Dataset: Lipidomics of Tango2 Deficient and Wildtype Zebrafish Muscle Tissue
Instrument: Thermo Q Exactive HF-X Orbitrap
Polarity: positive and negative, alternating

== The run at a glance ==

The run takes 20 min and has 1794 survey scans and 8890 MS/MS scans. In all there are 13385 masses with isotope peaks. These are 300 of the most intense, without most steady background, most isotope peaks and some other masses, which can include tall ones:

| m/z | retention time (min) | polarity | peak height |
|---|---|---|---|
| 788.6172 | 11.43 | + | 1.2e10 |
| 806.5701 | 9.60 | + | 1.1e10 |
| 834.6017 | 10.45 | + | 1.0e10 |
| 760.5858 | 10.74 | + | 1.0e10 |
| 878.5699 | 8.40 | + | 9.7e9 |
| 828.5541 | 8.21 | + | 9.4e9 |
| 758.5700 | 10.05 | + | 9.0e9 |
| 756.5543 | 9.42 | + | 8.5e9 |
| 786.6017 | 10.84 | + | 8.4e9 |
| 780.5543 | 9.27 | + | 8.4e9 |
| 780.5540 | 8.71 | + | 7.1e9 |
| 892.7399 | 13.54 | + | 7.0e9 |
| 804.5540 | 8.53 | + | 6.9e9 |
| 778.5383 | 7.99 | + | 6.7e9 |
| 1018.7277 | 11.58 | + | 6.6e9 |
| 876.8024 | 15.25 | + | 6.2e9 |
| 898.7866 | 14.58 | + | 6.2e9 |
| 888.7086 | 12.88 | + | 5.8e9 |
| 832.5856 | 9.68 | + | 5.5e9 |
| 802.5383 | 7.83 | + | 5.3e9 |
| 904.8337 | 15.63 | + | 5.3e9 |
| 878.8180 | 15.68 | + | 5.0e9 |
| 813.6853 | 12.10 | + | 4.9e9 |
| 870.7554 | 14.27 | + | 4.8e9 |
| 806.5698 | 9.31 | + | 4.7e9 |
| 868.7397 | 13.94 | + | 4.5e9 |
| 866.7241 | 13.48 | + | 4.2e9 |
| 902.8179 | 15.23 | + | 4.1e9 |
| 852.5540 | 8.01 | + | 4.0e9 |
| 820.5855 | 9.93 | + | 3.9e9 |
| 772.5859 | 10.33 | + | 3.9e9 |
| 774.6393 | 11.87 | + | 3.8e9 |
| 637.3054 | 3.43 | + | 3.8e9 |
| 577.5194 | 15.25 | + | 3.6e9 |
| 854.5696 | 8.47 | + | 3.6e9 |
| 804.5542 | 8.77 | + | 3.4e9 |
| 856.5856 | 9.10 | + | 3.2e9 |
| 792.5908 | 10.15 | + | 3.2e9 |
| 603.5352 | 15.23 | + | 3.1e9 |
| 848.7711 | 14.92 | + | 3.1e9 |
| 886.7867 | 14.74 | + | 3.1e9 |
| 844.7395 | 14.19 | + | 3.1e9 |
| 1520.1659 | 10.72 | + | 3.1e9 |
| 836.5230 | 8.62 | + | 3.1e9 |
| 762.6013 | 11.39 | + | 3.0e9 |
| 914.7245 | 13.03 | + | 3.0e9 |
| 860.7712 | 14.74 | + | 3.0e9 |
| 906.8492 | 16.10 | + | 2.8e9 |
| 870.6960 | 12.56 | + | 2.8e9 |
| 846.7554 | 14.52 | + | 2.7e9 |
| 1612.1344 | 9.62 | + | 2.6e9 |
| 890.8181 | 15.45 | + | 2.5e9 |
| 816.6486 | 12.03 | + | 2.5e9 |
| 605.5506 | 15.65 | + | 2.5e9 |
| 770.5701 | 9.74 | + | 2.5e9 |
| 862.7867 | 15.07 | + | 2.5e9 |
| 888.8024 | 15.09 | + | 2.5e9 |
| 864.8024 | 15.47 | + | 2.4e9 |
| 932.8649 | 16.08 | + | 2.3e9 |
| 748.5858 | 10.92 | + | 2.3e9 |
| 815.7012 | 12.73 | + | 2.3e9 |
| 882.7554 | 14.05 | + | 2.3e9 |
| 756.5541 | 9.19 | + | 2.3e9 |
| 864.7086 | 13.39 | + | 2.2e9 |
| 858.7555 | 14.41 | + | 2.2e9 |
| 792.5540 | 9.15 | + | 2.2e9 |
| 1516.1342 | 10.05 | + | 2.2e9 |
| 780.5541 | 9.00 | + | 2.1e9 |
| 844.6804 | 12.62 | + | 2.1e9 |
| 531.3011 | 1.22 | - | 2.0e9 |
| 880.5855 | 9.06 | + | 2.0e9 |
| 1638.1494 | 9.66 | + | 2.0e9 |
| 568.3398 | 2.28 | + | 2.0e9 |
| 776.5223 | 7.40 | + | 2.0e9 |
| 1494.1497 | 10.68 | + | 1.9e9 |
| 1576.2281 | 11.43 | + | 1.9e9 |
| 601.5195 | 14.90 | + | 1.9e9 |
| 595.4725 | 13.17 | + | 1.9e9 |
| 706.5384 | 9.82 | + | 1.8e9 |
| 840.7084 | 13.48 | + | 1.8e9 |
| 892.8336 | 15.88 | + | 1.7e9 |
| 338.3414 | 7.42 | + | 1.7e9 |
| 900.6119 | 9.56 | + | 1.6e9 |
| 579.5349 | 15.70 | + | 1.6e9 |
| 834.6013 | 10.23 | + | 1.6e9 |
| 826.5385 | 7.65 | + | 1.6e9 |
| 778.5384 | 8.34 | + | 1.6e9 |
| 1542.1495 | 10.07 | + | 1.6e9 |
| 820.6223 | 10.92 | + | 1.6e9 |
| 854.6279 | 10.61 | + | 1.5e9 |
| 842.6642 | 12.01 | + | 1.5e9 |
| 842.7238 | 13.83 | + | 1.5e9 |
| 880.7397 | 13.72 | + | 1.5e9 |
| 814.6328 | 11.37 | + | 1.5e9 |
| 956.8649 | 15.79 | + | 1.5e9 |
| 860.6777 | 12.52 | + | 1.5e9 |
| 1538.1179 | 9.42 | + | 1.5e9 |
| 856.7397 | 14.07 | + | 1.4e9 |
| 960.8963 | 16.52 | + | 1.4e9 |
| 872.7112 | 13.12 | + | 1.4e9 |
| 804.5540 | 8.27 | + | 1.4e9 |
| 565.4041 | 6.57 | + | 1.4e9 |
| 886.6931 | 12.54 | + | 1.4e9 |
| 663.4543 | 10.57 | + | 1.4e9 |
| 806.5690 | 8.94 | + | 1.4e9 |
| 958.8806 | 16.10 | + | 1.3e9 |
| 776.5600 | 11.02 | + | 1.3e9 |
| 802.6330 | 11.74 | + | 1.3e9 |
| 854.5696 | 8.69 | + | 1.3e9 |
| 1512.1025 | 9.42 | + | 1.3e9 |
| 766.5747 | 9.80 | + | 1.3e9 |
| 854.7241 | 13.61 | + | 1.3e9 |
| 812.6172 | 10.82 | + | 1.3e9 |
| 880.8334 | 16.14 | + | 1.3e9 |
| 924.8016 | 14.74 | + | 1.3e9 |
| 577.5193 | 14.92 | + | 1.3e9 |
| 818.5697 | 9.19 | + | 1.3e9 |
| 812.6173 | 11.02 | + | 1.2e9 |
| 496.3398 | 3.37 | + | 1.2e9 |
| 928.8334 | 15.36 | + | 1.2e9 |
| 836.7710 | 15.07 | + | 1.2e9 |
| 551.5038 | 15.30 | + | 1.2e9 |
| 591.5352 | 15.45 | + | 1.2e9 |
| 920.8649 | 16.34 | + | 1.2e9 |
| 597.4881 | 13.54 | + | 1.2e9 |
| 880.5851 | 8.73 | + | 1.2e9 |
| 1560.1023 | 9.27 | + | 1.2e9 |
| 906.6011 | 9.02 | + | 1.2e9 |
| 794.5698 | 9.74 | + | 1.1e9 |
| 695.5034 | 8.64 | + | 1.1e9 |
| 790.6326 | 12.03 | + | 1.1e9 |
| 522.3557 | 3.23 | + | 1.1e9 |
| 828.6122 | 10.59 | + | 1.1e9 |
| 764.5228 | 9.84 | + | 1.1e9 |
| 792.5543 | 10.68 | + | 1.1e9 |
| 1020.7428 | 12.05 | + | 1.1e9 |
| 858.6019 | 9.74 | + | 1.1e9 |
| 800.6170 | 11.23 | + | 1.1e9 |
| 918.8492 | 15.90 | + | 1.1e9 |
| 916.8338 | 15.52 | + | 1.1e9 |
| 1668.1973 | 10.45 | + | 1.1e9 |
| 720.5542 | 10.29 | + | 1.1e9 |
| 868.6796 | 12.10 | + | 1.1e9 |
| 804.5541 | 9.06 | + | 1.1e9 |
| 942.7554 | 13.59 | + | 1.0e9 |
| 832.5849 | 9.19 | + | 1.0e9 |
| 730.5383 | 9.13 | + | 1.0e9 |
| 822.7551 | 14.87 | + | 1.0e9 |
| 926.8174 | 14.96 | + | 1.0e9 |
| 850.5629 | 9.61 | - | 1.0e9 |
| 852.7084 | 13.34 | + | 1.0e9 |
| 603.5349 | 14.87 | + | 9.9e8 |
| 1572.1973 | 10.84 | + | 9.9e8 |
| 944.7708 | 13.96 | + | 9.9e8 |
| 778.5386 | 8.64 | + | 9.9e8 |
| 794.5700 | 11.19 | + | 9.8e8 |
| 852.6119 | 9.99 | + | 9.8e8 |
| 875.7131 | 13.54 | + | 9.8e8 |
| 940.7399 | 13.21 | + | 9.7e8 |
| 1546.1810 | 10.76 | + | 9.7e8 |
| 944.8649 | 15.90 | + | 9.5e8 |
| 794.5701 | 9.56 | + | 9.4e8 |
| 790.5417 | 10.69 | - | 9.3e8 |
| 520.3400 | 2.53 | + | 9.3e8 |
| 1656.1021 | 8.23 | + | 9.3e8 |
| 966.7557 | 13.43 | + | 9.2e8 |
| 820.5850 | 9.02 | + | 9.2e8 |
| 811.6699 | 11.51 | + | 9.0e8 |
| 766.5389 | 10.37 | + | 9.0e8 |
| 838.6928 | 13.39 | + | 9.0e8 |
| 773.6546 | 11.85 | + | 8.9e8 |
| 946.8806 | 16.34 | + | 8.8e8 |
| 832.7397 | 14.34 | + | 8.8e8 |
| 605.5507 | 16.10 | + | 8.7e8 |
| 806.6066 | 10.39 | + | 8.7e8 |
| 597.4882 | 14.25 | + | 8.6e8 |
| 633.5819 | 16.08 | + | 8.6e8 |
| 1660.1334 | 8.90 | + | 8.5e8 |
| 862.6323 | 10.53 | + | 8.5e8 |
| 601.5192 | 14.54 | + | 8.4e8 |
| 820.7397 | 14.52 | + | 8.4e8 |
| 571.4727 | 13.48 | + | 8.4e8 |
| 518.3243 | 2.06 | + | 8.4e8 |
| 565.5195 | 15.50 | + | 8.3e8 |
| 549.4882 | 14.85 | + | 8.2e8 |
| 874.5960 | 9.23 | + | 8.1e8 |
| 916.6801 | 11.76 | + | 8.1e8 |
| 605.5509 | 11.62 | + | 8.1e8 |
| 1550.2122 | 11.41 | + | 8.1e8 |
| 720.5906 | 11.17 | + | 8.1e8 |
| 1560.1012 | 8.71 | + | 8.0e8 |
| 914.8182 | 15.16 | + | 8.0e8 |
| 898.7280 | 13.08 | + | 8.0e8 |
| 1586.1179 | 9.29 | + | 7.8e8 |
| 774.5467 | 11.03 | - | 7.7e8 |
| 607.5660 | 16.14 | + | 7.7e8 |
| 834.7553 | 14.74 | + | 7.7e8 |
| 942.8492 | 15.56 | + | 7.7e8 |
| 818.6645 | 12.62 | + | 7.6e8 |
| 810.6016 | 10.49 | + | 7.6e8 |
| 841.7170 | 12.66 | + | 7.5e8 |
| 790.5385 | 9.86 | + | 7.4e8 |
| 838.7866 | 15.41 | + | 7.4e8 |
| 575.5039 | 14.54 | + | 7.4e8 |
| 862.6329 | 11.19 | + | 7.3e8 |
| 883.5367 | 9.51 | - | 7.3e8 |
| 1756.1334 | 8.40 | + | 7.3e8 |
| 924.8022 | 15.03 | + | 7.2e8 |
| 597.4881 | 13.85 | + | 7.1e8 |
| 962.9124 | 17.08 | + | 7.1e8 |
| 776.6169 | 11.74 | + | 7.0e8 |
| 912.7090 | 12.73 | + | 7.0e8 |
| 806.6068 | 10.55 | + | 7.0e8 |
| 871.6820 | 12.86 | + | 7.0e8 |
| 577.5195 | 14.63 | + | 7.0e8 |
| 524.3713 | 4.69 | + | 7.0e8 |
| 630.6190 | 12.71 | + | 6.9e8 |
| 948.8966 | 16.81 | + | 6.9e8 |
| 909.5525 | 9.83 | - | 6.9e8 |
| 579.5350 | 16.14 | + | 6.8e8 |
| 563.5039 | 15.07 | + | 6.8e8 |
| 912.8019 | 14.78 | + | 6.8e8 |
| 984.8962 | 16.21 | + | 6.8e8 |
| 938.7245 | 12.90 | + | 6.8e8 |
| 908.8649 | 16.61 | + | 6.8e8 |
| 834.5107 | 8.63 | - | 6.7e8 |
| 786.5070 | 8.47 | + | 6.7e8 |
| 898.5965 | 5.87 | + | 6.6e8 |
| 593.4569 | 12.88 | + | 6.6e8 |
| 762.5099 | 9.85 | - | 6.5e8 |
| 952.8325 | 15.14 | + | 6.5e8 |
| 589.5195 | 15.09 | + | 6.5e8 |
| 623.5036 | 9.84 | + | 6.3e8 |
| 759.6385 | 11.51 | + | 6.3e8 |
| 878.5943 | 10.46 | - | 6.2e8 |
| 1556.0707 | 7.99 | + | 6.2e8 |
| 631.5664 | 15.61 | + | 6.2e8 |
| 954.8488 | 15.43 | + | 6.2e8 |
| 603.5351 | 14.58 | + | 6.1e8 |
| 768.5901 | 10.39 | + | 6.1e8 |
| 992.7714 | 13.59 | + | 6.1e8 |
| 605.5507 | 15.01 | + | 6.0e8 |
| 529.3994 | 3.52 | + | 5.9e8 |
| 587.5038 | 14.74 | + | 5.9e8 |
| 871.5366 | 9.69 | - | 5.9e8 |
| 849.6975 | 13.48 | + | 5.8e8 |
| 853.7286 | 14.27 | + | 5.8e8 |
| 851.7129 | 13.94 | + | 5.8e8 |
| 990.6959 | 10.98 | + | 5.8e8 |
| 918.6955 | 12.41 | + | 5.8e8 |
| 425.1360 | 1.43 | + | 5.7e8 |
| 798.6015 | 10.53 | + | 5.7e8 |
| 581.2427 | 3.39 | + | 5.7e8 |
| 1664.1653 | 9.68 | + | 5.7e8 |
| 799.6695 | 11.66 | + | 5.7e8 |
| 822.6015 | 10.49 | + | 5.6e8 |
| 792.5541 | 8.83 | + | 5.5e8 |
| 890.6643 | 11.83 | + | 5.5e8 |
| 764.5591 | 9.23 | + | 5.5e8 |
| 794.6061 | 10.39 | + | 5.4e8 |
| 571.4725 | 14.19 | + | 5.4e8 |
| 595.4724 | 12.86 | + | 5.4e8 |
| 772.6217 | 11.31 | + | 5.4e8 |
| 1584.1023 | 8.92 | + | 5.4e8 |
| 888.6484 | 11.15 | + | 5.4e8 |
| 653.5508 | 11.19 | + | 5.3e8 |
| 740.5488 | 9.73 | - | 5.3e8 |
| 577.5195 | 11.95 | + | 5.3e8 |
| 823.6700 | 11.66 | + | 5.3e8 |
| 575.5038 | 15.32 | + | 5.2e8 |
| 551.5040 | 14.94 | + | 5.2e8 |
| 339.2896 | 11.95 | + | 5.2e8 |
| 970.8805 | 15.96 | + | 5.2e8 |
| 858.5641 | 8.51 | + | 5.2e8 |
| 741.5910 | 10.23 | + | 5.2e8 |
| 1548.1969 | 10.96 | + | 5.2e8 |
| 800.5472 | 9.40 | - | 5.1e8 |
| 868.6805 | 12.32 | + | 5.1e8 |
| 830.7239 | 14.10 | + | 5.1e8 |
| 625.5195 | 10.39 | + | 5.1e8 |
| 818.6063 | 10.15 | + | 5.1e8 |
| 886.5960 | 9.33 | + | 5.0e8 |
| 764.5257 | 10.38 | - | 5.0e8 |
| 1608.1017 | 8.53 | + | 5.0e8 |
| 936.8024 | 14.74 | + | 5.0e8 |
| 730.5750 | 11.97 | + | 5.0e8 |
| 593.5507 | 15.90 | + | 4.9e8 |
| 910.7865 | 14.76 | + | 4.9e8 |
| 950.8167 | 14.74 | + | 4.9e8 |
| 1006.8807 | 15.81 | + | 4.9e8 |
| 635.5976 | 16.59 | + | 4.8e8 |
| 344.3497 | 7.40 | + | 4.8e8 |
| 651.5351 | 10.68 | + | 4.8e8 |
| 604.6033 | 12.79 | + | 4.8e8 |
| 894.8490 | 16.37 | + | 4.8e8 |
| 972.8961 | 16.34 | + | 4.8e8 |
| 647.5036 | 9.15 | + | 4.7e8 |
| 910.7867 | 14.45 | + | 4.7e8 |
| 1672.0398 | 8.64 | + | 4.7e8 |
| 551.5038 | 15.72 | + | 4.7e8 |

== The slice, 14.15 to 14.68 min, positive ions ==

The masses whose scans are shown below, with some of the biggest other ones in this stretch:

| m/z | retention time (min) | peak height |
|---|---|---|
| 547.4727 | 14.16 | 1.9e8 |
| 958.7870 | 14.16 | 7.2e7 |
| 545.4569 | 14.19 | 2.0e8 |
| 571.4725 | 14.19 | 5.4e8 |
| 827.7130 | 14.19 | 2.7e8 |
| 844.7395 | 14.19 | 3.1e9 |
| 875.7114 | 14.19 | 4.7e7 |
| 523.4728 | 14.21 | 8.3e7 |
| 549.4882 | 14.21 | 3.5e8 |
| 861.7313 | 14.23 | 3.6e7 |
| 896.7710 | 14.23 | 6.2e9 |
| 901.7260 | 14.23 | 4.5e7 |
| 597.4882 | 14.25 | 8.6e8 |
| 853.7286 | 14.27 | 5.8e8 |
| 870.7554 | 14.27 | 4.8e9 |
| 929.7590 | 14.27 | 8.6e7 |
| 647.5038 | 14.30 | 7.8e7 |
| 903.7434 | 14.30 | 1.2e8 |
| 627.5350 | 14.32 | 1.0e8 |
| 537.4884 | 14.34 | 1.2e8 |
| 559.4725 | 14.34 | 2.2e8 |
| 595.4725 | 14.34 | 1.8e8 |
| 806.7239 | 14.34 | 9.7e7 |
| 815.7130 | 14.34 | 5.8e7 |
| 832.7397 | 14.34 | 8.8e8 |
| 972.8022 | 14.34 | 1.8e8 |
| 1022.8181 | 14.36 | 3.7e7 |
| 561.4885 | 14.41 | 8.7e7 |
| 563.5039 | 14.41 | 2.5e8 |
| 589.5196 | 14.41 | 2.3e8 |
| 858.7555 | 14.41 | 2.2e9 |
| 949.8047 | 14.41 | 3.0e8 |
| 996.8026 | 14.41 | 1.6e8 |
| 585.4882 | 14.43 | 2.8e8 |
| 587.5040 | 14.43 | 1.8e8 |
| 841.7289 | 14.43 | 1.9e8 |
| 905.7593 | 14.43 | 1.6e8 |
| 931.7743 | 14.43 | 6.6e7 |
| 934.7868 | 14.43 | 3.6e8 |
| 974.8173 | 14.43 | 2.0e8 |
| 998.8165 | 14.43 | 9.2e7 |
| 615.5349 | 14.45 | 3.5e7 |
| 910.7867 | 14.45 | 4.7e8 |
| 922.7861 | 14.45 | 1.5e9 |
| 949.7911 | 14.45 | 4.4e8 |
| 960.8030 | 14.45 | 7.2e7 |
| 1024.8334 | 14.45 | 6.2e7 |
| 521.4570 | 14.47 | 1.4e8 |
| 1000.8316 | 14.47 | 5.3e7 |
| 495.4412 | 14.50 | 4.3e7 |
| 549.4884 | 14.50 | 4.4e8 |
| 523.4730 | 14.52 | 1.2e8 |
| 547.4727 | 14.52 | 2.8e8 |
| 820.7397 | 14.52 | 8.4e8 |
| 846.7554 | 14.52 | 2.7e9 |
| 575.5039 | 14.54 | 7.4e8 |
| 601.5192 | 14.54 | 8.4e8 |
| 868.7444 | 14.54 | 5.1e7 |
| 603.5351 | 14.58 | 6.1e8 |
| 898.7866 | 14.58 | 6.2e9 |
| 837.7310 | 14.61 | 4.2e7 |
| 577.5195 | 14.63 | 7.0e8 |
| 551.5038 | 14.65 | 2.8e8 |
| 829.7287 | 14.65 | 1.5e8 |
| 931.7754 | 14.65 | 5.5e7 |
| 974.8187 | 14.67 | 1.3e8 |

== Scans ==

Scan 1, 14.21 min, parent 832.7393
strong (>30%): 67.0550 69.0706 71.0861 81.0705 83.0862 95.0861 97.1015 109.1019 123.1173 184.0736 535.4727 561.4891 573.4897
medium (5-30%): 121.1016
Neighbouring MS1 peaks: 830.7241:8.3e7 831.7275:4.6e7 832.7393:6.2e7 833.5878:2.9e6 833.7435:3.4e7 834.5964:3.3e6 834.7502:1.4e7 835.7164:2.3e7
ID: [M+NH4]+ of TG 49:3, C52H94O6 (rule-based lipid annotation). Only the total of carbons and double bonds is known.
Fragment ions: 573.4897 C37H65O4+ | 561.4891 C36H65O4+ | 535.4727 C34H63O4+ | 123.1173 C9H15+ | 121.1016 C9H13+ | 109.1019 C8H13+ | 97.1015 C7H13+ | 95.0861 C7H11+ | 83.0862 C6H11+ | 81.0705 C6H9+ | 71.0861 C5H11+ | 69.0706 C5H9+ | 67.0550 C5H7+

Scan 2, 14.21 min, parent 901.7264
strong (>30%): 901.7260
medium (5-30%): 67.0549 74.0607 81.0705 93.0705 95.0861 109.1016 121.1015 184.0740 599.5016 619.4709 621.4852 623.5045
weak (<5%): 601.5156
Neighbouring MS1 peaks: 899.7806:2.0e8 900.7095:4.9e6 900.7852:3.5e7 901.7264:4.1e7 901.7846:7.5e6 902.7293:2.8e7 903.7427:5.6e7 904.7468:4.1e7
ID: Fragments with one fitting formula: 121.1015 C9H13+, 109.1016 C8H13+, 95.0861 C7H11+, 93.0705 C7H9+, 81.0705 C6H9+, 74.0607 C3H8NO+, 67.0549 C5H7+.

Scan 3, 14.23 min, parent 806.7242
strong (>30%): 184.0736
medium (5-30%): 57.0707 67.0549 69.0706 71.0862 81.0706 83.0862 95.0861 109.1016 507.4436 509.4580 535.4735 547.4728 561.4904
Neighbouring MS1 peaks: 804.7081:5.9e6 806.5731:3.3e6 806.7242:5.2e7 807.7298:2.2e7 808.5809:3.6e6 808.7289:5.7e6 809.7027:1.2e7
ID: [M+NH4]+ of TG 47:2, C50H92O6 (rule-based lipid annotation).
Fragment ions: 561.4904 C36H65O4+ | 547.4728 C35H63O4+ | 535.4735 C34H63O4+ | 509.4580 C32H61O4+ | 507.4436 C32H59O4+ | 109.1016 C8H13+ | 95.0861 C7H11+ | 83.0862 C6H11+ | 81.0706 C6H9+ | 71.0862 C5H11+ | 69.0706 C5H9+ | 67.0549 C5H7+ | 57.0707 C4H9+

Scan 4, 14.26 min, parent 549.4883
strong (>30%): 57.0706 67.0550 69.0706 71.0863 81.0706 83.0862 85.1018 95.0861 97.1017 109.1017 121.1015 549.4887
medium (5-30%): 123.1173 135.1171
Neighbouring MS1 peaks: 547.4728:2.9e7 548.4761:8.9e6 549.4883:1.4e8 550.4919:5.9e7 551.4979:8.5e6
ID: The ion is C35H65O4+. (p = 1.00). Class: Glycerolipids.
Fragment ions: 549.4887 C35H65O4+ (precursor) | 135.1171 C10H15+ | 123.1173 C9H15+ | 121.1015 C9H13+ | 109.1017 C8H13+ | 97.1017 C7H13+ | 95.0861 C7H11+ | 85.1018 C6H13+ | 83.0862 C6H11+ | 81.0706 C6H9+ | 71.0863 C5H11+ | 69.0706 C5H9+ | 67.0550 C5H7+ | 57.0706 C4H9+

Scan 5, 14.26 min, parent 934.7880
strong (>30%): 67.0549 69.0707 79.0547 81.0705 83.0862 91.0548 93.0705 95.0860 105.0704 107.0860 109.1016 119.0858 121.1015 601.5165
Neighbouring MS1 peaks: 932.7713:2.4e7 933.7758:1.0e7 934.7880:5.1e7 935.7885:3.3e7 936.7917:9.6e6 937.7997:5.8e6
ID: Lipid: TG 57:8 (C60H100O6, [M+NH4]+).
Fragment ions: 121.1015 C9H13+ | 119.0858 C9H11+ | 109.1016 C8H13+ | 107.0860 C8H11+ | 105.0704 C8H9+ | 95.0860 C7H11+ | 93.0705 C7H9+ | 91.0548 C7H7+ | 83.0862 C6H11+ | 81.0705 C6H9+ | 79.0547 C6H7+ | 69.0707 C5H9+ | 67.0549 C5H7+

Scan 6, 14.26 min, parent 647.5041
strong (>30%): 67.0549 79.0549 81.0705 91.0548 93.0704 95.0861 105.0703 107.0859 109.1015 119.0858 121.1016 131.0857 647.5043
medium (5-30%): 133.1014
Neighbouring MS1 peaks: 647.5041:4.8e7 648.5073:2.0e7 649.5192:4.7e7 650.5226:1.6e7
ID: Ion C43H67O4+, likely [M+H-H2O]+ of C43H68O5; structure open. (p = 0.88).
Fragment ions: 647.5043 C43H67O4+ (precursor) | 133.1014 C10H13+ | 131.0857 C10H11+ | 121.1016 C9H13+ | 119.0858 C9H11+ | 109.1015 C8H13+ | 107.0859 C8H11+ | 105.0703 C8H9+ | 95.0861 C7H11+ | 93.0704 C7H9+ | 91.0548 C7H7+ | 81.0705 C6H9+ | 79.0549 C6H7+ | 67.0549 C5H7+

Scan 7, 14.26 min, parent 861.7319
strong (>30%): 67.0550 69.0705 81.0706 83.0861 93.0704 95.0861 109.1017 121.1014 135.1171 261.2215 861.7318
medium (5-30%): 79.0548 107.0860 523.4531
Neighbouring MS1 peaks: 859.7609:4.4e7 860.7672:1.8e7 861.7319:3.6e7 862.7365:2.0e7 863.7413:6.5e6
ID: Fragments with one fitting formula: 135.1171 C10H15+, 121.1014 C9H13+, 109.1017 C8H13+, 107.0860 C8H11+, 95.0861 C7H11+, 93.0704 C7H9+, 83.0861 C6H11+, 81.0706 C6H9+, 79.0548 C6H7+, 69.0705 C5H9+, 67.0550 C5H7+.

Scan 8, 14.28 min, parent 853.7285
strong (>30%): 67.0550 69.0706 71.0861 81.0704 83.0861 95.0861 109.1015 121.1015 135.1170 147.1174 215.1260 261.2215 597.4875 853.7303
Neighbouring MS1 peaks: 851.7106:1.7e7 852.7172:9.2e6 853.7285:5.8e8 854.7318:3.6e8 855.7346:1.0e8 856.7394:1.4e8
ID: Ion formula probably C55H97O6+.
Fragment ions: 853.7303 C55H97O6+ (precursor) | 261.2215 C18H29O+ | 147.1174 C11H15+ | 135.1170 C10H15+ | 121.1015 C9H13+ | 109.1015 C8H13+ | 95.0861 C7H11+ | 83.0861 C6H11+ | 81.0704 C6H9+ | 71.0861 C5H11+ | 69.0706 C5H9+ | 67.0550 C5H7+

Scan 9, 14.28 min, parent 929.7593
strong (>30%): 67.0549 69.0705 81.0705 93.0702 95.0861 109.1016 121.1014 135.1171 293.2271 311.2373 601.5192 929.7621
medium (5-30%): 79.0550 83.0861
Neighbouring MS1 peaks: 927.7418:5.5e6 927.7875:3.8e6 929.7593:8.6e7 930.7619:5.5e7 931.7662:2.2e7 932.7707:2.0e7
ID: Fragments with one fitting formula: 135.1171 C10H15+, 121.1014 C9H13+, 109.1016 C8H13+, 95.0861 C7H11+, 93.0702 C7H9+, 83.0861 C6H11+, 81.0705 C6H9+, 79.0550 C6H7+, 69.0705 C5H9+, 67.0549 C5H7+.

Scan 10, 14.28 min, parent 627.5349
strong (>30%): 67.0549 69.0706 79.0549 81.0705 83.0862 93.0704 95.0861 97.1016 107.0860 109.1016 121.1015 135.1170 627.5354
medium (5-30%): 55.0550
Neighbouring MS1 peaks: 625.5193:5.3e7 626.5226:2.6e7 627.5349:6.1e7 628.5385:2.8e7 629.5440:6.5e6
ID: Ion C41H71O4+, likely [M+H-H2O]+ of C41H72O5; structure open. (p = 0.87). Class: Glycerolipids.
Fragment ions: 627.5354 C41H71O4+ (precursor) | 135.1170 C10H15+ | 121.1015 C9H13+ | 109.1016 C8H13+ | 107.0860 C8H11+ | 97.1016 C7H13+ | 95.0861 C7H11+ | 93.0704 C7H9+ | 83.0862 C6H11+ | 81.0705 C6H9+ | 79.0549 C6H7+ | 69.0706 C5H9+ | 67.0549 C5H7+ | 55.0550 C4H7+

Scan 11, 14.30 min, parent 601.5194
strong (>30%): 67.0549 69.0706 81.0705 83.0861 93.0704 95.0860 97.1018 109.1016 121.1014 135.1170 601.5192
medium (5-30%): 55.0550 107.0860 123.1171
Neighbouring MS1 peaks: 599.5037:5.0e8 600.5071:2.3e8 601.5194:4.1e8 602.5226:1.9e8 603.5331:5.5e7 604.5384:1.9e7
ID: The ion is C39H69O4+. (p = 0.99). Class: Glycerolipids.
Fragment ions: 601.5192 C39H69O4+ (precursor) | 135.1170 C10H15+ | 123.1171 C9H15+ | 121.1014 C9H13+ | 109.1016 C8H13+ | 107.0860 C8H11+ | 97.1018 C7H13+ | 95.0860 C7H11+ | 93.0704 C7H9+ | 83.0861 C6H11+ | 81.0705 C6H9+ | 69.0706 C5H9+ | 67.0549 C5H7+ | 55.0550 C4H7+

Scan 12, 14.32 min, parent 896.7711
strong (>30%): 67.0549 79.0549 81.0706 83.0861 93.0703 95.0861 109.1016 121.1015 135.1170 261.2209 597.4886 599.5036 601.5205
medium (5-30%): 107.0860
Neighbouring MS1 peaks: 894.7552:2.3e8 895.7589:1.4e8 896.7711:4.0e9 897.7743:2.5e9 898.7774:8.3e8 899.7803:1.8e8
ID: Lipid: TG 54:6 (C57H98O6, [M+NH4]+). Sum composition; the individual chains are not resolved.
Fragment ions: 601.5205 C39H69O4+ | 599.5036 C39H67O4+ | 597.4886 C39H65O4+ | 135.1170 C10H15+ | 121.1015 C9H13+ | 109.1016 C8H13+ | 107.0860 C8H11+ | 95.0861 C7H11+ | 93.0703 C7H9+ | 83.0861 C6H11+ | 81.0706 C6H9+ | 79.0549 C6H7+ | 67.0549 C5H7+

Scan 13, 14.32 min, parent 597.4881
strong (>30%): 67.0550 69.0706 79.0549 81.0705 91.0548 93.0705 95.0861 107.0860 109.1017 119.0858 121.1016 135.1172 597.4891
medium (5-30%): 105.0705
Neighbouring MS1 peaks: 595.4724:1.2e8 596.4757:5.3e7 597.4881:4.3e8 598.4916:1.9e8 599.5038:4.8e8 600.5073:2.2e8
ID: Elutes with scan 12, which has this ion among its fragments, so it may be a piece broken off in the ion source. Going by this scan only: The ion is C39H65O4+. (p = 1.00). Class: Glycerolipids.
Fragment ions: 597.4891 C39H65O4+ (precursor) | 135.1172 C10H15+ | 121.1016 C9H13+ | 119.0858 C9H11+ | 109.1017 C8H13+ | 107.0860 C8H11+ | 105.0705 C8H9+ | 95.0861 C7H11+ | 93.0705 C7H9+ | 91.0548 C7H7+ | 81.0705 C6H9+ | 79.0549 C6H7+ | 69.0706 C5H9+ | 67.0550 C5H7+

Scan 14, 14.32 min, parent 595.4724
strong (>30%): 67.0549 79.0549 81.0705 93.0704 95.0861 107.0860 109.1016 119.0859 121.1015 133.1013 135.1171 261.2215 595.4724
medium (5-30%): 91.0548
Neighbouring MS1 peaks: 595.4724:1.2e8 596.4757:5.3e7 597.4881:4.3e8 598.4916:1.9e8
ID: Ion formula probably C39H63O4+.
Fragment ions: 595.4724 C39H63O4+ (precursor) | 261.2215 C18H29O+ | 135.1171 C10H15+ | 133.1013 C10H13+ | 121.1015 C9H13+ | 119.0859 C9H11+ | 109.1016 C8H13+ | 107.0860 C8H11+ | 95.0861 C7H11+ | 93.0704 C7H9+ | 91.0548 C7H7+ | 81.0705 C6H9+ | 79.0549 C6H7+ | 67.0549 C5H7+

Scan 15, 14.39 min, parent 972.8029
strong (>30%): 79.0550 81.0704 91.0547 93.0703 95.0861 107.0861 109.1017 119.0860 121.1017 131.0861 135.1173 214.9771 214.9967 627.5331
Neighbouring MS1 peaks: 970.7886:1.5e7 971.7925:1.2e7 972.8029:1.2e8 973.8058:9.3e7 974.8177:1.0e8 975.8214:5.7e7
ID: The ion is C63H106NO6+. (p = 1.00). Class: Glycerolipids.
Fragment ions: 135.1173 C10H15+ | 131.0861 C10H11+ | 121.1017 C9H13+ | 119.0860 C9H11+ | 109.1017 C8H13+ | 107.0861 C8H11+ | 95.0861 C7H11+ | 93.0703 C7H9+ | 91.0547 C7H7+ | 81.0704 C6H9+ | 79.0550 C6H7+

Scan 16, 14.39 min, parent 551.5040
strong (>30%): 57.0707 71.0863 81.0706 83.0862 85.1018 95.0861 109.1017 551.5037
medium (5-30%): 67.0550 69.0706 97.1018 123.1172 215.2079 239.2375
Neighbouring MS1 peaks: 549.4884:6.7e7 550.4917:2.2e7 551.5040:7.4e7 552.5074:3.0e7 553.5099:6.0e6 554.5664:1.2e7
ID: The ion is C35H67O4+. (p = 1.00). Class: Glycerolipids.
Fragment ions: 551.5037 C35H67O4+ (precursor) | 239.2375 C16H31O+ | 123.1172 C9H15+ | 109.1017 C8H13+ | 97.1018 C7H13+ | 95.0861 C7H11+ | 85.1018 C6H13+ | 83.0862 C6H11+ | 81.0706 C6H9+ | 71.0863 C5H11+ | 69.0706 C5H9+ | 67.0550 C5H7+ | 57.0707 C4H9+

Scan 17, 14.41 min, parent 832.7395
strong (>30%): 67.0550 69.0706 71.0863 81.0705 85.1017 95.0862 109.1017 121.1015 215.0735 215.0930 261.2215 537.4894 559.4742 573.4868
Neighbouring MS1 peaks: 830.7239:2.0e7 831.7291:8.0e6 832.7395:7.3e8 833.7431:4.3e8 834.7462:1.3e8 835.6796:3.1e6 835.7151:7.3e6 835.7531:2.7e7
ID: The ion is C52H98NO6+. (p = 0.99). Class: Glycerolipids.
Fragment ions: 559.4742 C36H63O4+ | 537.4894 C34H65O4+ | 261.2215 C18H29O+ | 215.0930 C10H15O5+ | 121.1015 C9H13+ | 109.1017 C8H13+ | 95.0862 C7H11+ | 85.1017 C6H13+ | 81.0705 C6H9+ | 71.0863 C5H11+ | 69.0706 C5H9+ | 67.0550 C5H7+

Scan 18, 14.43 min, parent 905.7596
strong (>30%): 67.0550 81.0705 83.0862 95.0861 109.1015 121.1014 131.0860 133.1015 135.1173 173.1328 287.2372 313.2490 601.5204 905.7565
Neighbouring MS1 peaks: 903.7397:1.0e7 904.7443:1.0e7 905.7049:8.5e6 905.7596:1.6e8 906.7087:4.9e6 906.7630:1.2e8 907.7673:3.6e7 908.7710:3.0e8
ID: Fragments with one fitting formula: 173.1328 C13H17+, 135.1173 C10H15+, 133.1015 C10H13+, 131.0860 C10H11+, 121.1014 C9H13+, 109.1015 C8H13+, 95.0861 C7H11+, 83.0862 C6H11+, 81.0705 C6H9+, 67.0550 C5H7+.

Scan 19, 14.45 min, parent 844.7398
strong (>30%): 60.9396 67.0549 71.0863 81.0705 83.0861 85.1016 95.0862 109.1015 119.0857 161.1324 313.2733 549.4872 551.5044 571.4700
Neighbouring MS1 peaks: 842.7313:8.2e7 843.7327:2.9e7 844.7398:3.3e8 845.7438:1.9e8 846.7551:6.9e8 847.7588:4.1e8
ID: Ion formula probably C53H98NO6+.
Fragment ions: 551.5044 C35H67O4+ | 161.1324 C12H17+ | 119.0857 C9H11+ | 109.1015 C8H13+ | 95.0862 C7H11+ | 85.1016 C6H13+ | 83.0861 C6H11+ | 81.0705 C6H9+ | 71.0863 C5H11+ | 67.0549 C5H7+

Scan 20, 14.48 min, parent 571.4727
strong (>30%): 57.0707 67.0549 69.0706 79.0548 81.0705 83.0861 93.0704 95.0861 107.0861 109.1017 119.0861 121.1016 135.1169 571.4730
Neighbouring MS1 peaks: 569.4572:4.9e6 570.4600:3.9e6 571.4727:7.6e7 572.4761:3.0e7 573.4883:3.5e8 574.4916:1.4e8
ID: The ion is C35H64NaO4+. Another ion of the same compound would help confirm this. (p = 0.97).
Fragment ions: 571.4730 C35H64NaO4+ (precursor) | 135.1169 C10H15+ | 121.1016 C9H13+ | 119.0861 C9H11+ | 109.1017 C8H13+ | 107.0861 C8H11+ | 95.0861 C7H11+ | 93.0704 C7H9+ | 83.0861 C6H11+ | 81.0705 C6H9+ | 79.0548 C6H7+ | 69.0706 C5H9+ | 67.0549 C5H7+ | 57.0707 C4H9+

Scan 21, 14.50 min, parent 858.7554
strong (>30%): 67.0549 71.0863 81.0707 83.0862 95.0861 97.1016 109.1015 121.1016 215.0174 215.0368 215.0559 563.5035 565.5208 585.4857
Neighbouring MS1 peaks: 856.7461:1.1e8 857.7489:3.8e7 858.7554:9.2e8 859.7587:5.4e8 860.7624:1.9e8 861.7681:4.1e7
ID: Ion formula probably C54H100NO6+.
Fragment ions: 565.5208 C36H69O4+ | 215.0559 C9H11O6+ | 121.1016 C9H13+ | 109.1015 C8H13+ | 97.1016 C7H13+ | 95.0861 C7H11+ | 83.0862 C6H11+ | 81.0707 C6H9+ | 71.0863 C5H11+ | 67.0549 C5H7+

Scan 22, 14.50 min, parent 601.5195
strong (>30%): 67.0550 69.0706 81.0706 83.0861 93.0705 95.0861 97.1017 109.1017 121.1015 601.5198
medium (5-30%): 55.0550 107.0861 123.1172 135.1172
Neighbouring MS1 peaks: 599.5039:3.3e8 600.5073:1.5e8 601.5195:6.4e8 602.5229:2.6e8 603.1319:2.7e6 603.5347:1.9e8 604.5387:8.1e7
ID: The ion is C39H69O4+. (p = 0.99). Class: Glycerolipids.
Fragment ions: 601.5198 C39H69O4+ (precursor) | 135.1172 C10H15+ | 123.1172 C9H15+ | 121.1015 C9H13+ | 109.1017 C8H13+ | 107.0861 C8H11+ | 97.1017 C7H13+ | 95.0861 C7H11+ | 93.0705 C7H9+ | 83.0861 C6H11+ | 81.0706 C6H9+ | 69.0706 C5H9+ | 67.0550 C5H7+ | 55.0550 C4H7+

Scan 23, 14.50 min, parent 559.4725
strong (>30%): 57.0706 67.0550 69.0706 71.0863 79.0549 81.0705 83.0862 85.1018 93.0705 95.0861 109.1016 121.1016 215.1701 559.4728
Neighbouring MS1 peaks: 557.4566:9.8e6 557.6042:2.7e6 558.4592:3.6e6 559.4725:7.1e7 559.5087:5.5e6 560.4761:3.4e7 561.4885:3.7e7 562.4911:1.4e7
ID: Elutes with scan 17, which has this ion among its fragments, so it may be a piece broken off in the ion source. From this scan alone: Ion formula probably C36H63O4+. (p = 0.82).
Fragment ions: 559.4728 C36H63O4+ (precursor) | 121.1016 C9H13+ | 109.1016 C8H13+ | 95.0861 C7H11+ | 93.0705 C7H9+ | 85.1018 C6H13+ | 83.0862 C6H11+ | 81.0705 C6H9+ | 79.0549 C6H7+ | 71.0863 C5H11+ | 69.0706 C5H9+ | 67.0550 C5H7+ | 57.0706 C4H9+

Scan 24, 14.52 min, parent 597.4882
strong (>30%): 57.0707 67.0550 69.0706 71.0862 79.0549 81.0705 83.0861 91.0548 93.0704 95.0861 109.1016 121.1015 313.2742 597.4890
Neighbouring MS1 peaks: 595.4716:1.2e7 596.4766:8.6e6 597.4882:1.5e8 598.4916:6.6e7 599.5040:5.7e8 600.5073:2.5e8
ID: This mass peaks at the same time as that of scan 12, which has this ion among its fragments, so it may be a piece formed before the scan. From this scan alone: The ion is C39H65O4+. (p = 0.93).
Fragment ions: 597.4890 C39H65O4+ (precursor) | 313.2742 C19H37O3+ | 121.1015 C9H13+ | 109.1016 C8H13+ | 95.0861 C7H11+ | 93.0704 C7H9+ | 91.0548 C7H7+ | 83.0861 C6H11+ | 81.0705 C6H9+ | 79.0549 C6H7+ | 71.0862 C5H11+ | 69.0706 C5H9+ | 67.0550 C5H7+ | 57.0707 C4H9+

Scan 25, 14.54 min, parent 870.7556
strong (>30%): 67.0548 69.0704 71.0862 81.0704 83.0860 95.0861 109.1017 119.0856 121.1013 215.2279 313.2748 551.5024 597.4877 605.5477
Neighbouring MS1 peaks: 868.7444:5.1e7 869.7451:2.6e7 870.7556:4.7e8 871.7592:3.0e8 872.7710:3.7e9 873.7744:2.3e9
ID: [M+NH4]+ of TG 52:5, C55H96O6 (rule-based lipid annotation). Sum composition; the individual chains are not resolved.
Fragment ions: 313.2748 C19H37O3+ | 121.1013 C9H13+ | 119.0856 C9H11+ | 109.1017 C8H13+ | 95.0861 C7H11+ | 83.0860 C6H11+ | 81.0704 C6H9+ | 71.0862 C5H11+ | 69.0704 C5H9+ | 67.0548 C5H7+

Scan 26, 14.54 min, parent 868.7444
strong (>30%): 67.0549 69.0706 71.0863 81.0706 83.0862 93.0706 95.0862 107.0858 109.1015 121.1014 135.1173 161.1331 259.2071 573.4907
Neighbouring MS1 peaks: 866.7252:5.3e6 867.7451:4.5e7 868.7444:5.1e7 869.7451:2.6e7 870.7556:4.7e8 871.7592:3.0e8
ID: Ion C55H98NO6+, likely [M+NH4]+ of C55H94O6; structure open. (p = 0.96). Class: Glycerolipids.
Fragment ions: 573.4907 C37H65O4+ | 259.2071 C18H27O+ | 161.1331 C12H17+ | 135.1173 C10H15+ | 121.1014 C9H13+ | 109.1015 C8H13+ | 107.0858 C8H11+ | 95.0862 C7H11+ | 93.0706 C7H9+ | 83.0862 C6H11+ | 81.0706 C6H9+ | 71.0863 C5H11+ | 69.0706 C5H9+ | 67.0549 C5H7+

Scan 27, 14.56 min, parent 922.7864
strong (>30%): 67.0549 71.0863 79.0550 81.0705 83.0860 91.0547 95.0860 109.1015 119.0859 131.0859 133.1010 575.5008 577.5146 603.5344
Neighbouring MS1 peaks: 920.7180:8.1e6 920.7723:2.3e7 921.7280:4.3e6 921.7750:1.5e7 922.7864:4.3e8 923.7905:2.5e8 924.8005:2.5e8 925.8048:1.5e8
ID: The ion is C59H104NO6+. (p = 0.99). Class: Glycerolipids.
Fragment ions: 133.1010 C10H13+ | 131.0859 C10H11+ | 119.0859 C9H11+ | 109.1015 C8H13+ | 95.0860 C7H11+ | 91.0547 C7H7+ | 83.0860 C6H11+ | 81.0705 C6H9+ | 79.0550 C6H7+ | 71.0863 C5H11+ | 67.0549 C5H7+

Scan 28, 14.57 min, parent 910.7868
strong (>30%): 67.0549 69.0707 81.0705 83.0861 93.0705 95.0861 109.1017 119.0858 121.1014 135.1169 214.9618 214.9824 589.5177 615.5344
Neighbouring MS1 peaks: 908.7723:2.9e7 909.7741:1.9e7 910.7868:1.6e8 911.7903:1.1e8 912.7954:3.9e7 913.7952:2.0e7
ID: triacylglycerol; TG 55:6; C58H100O6; [M+NH4]+.
Fragment ions: 135.1169 C10H15+ | 121.1014 C9H13+ | 119.0858 C9H11+ | 109.1017 C8H13+ | 95.0861 C7H11+ | 93.0705 C7H9+ | 83.0861 C6H11+ | 81.0705 C6H9+ | 69.0707 C5H9+ | 67.0549 C5H7+

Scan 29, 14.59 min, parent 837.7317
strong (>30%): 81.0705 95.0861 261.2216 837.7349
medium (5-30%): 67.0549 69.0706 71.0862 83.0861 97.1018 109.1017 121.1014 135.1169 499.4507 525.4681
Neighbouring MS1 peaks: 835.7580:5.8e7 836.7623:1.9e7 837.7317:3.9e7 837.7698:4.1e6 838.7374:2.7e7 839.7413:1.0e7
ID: Fragments with one fitting formula: 135.1169 C10H15+, 121.1014 C9H13+, 109.1017 C8H13+, 97.1018 C7H13+, 95.0861 C7H11+, 83.0861 C6H11+, 81.0705 C6H9+, 71.0862 C5H11+, 69.0706 C5H9+, 67.0549 C5H7+.

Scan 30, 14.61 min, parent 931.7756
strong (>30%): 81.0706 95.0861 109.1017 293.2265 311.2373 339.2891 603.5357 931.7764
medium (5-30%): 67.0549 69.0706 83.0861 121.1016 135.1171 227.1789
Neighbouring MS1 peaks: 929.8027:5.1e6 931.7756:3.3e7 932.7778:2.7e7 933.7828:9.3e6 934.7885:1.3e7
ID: Ion C61H103O6+, likely [M+H]+ of C61H102O6; structure open. (p = 0.80).
Fragment ions: 931.7764 C61H103O6+ (precursor) | 603.5357 C39H71O4+ | 311.2373 C22H31O+ | 293.2265 C22H29+ | 135.1171 C10H15+ | 121.1016 C9H13+ | 109.1017 C8H13+ | 95.0861 C7H11+ | 83.0861 C6H11+ | 81.0706 C6H9+ | 69.0706 C5H9+ | 67.0549 C5H7+

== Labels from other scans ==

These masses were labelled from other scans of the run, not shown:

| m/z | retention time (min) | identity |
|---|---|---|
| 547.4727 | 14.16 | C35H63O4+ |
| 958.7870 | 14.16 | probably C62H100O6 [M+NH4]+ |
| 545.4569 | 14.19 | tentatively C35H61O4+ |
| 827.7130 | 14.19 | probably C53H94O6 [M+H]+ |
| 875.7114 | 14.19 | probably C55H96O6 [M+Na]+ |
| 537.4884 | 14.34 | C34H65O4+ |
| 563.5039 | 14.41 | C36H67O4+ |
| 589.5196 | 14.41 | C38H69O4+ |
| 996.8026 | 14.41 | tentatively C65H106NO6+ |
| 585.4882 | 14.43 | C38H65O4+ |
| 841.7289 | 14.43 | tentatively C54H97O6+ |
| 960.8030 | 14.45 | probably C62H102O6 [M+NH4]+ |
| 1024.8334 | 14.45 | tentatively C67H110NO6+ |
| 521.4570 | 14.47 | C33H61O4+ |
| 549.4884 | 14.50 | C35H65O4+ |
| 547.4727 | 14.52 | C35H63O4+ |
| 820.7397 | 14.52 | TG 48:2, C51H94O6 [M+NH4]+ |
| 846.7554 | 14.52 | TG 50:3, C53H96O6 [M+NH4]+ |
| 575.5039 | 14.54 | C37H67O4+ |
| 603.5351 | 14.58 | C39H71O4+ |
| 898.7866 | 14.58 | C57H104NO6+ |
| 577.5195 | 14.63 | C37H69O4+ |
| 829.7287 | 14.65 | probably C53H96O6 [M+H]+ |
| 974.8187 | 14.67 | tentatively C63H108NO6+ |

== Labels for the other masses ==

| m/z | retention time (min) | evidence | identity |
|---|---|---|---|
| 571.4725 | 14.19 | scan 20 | probably C35H64NaO4+ |
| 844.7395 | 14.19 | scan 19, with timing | probably [M+NH4]+ of the molecule that gives 827.7130 (C53H94O6) |
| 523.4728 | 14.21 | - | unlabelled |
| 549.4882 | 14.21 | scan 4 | C35H65O4+ |
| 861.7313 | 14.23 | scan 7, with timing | probably [M+H-H2O]+ of the molecule that gives 896.7710 (TG 54:6) |
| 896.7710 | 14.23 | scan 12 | TG 54:6, C57H98O6 [M+NH4]+ |
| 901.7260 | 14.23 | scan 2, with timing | probably [M+Na]+ of the molecule that gives 896.7710 (TG 54:6) |
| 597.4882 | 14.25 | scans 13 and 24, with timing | C39H65O4+, probably an in-source fragment of the molecule that gives 896.7710 (TG 54:6) |
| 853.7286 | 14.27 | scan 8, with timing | probably [M+H]+ of the molecule that gives 870.7554 (TG 52:5) |
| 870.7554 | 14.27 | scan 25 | TG 52:5, C55H96O6 [M+NH4]+ |
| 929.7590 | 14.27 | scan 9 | unlabelled |
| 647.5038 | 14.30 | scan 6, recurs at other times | probably C43H68O5 [M+H-H2O]+ (perhaps background, or a peak's tail) |
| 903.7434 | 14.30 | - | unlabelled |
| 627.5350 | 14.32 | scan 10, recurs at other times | probably C41H72O5 [M+H-H2O]+ (perhaps background, or a peak's tail) |
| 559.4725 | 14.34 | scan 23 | tentatively C36H63O4+ |
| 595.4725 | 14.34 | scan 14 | tentatively C39H63O4+ |
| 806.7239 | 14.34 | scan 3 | TG 47:2, C50H92O6 [M+NH4]+ |
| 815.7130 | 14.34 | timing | probably [M+H]+ of the molecule that gives 832.7397 (TG 49:3) |
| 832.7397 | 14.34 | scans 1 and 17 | TG 49:3, C52H94O6 [M+NH4]+ |
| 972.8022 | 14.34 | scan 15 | C63H106NO6+ |
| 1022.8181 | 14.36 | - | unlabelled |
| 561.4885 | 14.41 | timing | probably an in-source fragment of the molecule that gives 806.7239 (TG 47:2) |
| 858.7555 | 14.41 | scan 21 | tentatively C54H100NO6+ |
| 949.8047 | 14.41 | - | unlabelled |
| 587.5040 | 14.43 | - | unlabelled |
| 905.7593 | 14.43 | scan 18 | unlabelled |
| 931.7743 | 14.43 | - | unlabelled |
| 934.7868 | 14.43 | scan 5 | TG 57:8, C60H100O6 [M+NH4]+ |
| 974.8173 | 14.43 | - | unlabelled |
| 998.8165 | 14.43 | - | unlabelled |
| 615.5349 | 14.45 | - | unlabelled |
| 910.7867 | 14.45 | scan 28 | TG 55:6, C58H100O6 [M+NH4]+ |
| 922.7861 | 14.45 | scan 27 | C59H104NO6+ |
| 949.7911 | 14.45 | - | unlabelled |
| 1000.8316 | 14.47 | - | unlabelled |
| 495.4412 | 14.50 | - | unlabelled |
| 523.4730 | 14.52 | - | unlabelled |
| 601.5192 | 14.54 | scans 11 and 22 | C39H69O4+ |
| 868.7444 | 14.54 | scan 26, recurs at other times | probably C55H94O6 [M+NH4]+ (perhaps background, or a peak's tail) |
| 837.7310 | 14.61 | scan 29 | unlabelled |
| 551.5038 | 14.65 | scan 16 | C35H67O4+ |
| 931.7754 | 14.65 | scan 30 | probably C61H102O6 [M+H]+ |

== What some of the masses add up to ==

- At 14.19 min, 2 masses probably come from one molecule, C53H94O6: 827.7130 [M+H]+ and 844.7395 [M+NH4]+.
- At 14.23 min, 4 masses probably come from one molecule, TG 54:6 (C57H98O6): 896.7710 [M+NH4]+, 901.7260 [M+Na]+, 861.7313 [M+H-H2O]+ and 597.4882 fragment.
- At 14.27 min, 2 masses probably come from one molecule, TG 52:5 (C55H96O6): 870.7554 [M+NH4]+ and 853.7286 [M+H]+.
- At 14.34 min, 2 masses probably come from one molecule, TG 49:3 (C52H94O6): 832.7397 [M+NH4]+ and 815.7130 [M+H]+.
- At 14.34 min, 2 masses probably come from one molecule, TG 47:2 (C50H92O6): 806.7239 [M+NH4]+ and 561.4885 fragment.